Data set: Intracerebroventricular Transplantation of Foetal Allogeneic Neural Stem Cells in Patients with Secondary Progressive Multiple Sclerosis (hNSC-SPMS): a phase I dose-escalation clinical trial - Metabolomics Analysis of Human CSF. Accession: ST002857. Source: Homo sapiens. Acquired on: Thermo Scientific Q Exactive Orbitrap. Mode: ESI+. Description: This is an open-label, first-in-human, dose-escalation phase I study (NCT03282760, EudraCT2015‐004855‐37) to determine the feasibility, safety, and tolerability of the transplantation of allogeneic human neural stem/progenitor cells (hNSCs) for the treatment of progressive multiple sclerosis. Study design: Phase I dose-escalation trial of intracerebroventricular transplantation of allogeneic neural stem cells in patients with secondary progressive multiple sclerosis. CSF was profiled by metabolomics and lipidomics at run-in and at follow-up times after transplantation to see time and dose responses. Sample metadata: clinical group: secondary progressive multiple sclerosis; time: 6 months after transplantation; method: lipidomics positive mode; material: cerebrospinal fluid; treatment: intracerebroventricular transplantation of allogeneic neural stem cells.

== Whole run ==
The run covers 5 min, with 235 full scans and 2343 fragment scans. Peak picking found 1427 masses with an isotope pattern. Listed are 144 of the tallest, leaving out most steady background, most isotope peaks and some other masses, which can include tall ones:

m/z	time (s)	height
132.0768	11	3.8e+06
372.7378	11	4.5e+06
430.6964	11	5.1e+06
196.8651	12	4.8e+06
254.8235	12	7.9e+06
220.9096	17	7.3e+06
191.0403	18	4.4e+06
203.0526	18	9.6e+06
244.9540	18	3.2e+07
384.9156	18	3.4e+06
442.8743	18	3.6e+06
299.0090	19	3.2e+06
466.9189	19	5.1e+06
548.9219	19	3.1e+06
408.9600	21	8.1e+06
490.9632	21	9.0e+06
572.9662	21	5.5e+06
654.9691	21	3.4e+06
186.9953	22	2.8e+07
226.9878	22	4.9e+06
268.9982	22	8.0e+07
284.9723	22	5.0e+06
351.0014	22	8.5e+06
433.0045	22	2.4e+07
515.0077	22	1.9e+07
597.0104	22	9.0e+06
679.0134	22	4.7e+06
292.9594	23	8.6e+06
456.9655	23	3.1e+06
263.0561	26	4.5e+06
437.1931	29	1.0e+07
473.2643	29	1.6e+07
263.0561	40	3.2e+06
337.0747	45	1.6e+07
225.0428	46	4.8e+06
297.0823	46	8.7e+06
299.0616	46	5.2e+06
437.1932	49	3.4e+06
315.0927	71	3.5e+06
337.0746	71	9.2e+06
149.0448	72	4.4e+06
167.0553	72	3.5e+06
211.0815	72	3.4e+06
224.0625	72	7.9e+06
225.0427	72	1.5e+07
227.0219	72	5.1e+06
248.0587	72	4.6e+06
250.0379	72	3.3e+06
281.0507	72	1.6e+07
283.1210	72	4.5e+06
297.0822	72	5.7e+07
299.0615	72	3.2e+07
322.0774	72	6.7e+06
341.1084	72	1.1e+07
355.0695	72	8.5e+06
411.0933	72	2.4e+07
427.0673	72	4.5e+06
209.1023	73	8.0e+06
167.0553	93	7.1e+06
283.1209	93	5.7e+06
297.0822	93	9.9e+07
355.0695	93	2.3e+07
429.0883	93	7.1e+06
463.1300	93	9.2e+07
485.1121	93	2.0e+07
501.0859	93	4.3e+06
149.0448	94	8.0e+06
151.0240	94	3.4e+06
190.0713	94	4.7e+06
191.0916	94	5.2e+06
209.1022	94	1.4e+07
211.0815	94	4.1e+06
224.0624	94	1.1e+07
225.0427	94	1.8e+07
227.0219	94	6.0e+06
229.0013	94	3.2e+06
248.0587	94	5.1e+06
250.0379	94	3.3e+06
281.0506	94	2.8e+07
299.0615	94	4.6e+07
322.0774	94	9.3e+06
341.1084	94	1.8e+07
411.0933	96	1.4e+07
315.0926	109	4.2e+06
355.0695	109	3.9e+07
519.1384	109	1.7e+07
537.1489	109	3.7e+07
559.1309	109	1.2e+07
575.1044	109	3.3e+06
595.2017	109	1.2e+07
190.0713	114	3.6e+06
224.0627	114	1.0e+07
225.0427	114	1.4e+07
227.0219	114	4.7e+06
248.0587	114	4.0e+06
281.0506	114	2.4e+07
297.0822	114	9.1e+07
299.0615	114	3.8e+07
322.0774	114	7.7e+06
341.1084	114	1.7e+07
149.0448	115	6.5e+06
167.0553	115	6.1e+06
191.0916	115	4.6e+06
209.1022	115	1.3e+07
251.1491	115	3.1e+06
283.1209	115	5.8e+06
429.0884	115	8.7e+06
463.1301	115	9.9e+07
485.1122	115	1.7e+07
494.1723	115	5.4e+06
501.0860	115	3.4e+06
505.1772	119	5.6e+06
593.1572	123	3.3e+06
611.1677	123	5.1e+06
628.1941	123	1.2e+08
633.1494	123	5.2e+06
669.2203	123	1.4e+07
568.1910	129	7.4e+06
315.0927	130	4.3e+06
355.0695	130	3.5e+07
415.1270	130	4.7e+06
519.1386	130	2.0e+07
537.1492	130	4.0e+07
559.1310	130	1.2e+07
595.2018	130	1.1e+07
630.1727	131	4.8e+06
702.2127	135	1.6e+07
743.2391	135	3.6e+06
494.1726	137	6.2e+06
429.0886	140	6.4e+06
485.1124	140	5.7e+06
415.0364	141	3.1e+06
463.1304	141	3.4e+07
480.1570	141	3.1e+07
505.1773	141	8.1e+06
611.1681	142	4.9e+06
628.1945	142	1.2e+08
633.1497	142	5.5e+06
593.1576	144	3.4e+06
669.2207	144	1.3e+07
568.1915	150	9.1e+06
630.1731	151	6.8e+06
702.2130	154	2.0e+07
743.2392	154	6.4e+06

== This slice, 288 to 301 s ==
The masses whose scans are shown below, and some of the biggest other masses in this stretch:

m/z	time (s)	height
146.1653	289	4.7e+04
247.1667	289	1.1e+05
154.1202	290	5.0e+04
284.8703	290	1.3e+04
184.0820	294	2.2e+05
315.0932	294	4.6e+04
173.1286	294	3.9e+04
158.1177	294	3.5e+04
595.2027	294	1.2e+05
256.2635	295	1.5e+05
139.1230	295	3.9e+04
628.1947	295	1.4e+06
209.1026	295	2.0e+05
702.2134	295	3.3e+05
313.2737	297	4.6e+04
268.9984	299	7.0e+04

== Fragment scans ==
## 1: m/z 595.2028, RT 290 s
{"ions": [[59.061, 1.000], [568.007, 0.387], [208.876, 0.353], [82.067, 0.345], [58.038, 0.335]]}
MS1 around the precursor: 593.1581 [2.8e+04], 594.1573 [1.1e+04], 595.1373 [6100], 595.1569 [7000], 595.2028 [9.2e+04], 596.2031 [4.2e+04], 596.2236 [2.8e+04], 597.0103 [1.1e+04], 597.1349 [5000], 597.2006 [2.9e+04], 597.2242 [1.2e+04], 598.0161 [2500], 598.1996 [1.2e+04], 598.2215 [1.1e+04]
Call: Ion formula probably C28H28N8NaO6+.

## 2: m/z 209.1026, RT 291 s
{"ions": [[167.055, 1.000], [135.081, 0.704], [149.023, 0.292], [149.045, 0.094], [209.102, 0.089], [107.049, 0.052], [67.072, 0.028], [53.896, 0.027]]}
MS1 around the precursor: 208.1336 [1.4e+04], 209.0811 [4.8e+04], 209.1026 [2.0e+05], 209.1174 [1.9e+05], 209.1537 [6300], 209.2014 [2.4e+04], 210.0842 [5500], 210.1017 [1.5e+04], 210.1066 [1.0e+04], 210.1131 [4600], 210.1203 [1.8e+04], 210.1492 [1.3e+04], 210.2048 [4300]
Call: Peaks explained: 167.055 C5H11O6+, 149.045 C5H9O5+. Ion formula probably C8H17O6+. Confidence 0.56. The spectrum may be mixed.
Chance of each structure for C8H16O6 [M+H]+:
- propan-2-yl (2S,3R,4R)-2,3,4,5-tetrahydroxypentanoate, CC(C)OC(=O)C(O)C(O)C(O)CO (19%)
- none of these (81%)

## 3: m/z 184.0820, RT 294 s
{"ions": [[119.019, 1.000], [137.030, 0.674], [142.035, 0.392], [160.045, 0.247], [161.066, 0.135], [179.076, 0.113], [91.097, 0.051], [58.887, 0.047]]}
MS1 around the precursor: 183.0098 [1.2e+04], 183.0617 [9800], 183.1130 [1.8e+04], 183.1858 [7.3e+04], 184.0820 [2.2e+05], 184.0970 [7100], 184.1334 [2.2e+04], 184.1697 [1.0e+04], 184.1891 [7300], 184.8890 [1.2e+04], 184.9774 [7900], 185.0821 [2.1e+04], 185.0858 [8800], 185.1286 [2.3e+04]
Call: Likely magnesium adduct ion: MgC7H14NO3+. Confidence 0.67.

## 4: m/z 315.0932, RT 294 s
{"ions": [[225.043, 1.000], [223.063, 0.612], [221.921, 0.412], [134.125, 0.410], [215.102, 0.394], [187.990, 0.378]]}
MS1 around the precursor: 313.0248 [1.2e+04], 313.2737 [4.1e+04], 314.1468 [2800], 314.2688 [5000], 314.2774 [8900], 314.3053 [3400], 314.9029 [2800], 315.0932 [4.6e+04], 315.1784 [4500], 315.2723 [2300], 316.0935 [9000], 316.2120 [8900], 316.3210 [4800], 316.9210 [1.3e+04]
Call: Likely siloxane background ion. A better scan would help confirm this. Confidence 0.93.

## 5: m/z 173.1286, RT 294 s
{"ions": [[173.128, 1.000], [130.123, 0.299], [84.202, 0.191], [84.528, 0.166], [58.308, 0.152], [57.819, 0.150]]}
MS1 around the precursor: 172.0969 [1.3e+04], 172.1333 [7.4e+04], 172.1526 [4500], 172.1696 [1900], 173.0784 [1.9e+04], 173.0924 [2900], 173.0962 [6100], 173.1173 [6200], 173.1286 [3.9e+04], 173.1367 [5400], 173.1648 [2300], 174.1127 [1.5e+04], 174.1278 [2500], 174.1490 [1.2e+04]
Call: Ion formula C8H17N2O2+; adduct and structure open. A better scan would help confirm this. The spectrum may be mixed.

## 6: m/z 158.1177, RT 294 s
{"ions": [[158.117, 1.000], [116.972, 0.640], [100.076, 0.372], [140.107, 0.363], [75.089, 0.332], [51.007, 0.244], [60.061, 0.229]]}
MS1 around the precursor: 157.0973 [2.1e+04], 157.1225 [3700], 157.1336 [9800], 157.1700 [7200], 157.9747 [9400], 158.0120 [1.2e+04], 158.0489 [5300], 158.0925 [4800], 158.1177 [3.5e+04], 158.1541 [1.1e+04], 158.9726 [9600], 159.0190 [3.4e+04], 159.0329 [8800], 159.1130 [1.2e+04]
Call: Ion formula C8H16NO2+; adduct and structure open. The spectrum may be mixed.

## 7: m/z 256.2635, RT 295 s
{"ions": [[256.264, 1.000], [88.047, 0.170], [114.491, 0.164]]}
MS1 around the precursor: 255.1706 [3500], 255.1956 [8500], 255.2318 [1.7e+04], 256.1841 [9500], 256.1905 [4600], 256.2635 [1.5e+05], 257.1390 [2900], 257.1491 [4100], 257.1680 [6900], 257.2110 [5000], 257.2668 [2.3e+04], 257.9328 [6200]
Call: Ion formula C16H34NO+; adduct and structure open. A better scan would help confirm this.

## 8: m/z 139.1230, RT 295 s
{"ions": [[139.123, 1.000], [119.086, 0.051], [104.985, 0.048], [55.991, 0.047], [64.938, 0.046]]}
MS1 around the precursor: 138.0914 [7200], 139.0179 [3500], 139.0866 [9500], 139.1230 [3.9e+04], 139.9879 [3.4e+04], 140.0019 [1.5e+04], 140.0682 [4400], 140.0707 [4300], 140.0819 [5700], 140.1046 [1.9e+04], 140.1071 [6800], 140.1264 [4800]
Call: Ion formula probably C8H15N2+.

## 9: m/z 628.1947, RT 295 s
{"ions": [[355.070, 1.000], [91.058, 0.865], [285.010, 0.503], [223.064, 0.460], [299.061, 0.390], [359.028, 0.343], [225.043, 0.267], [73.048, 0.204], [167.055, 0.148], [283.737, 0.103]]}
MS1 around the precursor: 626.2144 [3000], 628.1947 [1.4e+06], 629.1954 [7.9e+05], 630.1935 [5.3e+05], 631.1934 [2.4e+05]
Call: Likely siloxane background ion. Confidence 0.95.

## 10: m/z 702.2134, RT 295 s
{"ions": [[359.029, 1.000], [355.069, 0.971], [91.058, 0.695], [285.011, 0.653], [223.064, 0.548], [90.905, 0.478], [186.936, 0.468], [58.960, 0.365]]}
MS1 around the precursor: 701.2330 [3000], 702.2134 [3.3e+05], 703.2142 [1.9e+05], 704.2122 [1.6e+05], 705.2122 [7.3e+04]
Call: Likely siloxane background ion. Confidence 0.95.

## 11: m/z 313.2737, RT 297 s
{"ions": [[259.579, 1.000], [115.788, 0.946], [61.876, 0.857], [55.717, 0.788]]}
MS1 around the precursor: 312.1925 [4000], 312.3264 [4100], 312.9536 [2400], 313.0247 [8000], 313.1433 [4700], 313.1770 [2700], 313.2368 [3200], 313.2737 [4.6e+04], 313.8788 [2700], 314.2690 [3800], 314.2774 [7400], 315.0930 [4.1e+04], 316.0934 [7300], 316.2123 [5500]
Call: Ion formula probably C19H37O3+. Another ion of the same compound would help confirm this. Some main peaks are unassigned, so the spectrum may be mixed.

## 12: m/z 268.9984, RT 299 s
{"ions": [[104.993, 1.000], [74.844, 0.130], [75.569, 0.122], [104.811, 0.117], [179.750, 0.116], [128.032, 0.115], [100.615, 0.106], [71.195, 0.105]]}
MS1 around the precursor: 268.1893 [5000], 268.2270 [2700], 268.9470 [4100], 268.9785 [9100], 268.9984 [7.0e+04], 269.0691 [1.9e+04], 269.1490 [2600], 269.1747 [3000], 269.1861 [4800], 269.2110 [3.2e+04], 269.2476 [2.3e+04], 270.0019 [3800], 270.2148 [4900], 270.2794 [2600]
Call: Likely salt cluster ion: C6H9O6Na4+. A better scan would help confirm this. Confidence 0.95. The spectrum may be mixed.

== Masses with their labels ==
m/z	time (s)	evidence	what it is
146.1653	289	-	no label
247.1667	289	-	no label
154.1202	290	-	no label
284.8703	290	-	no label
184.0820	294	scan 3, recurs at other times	probably a magnesium adduct ion (perhaps background, or a peak's tail)
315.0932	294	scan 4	probably a siloxane background ion
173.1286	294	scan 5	probably C8H17N2O2+ (the spectrum may be mixed)
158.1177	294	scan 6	probably C8H16NO2+ (the spectrum may be mixed)
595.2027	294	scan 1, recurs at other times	tentatively C28H28N8NaO6+ (perhaps background, or a peak's tail)
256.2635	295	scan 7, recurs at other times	probably C16H34NO+ (perhaps background, or a peak's tail)
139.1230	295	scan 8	tentatively C8H15N2+
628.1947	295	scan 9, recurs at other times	probably a siloxane background ion (perhaps background, or a peak's tail)
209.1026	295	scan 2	tentatively C8H17O6+ (the spectrum may be mixed)
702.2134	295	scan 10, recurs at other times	probably a siloxane background ion (perhaps background, or a peak's tail)
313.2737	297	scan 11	tentatively C19H37O3+ (the spectrum may be mixed)
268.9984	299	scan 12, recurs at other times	probably a salt cluster ion (perhaps background, or a peak's tail)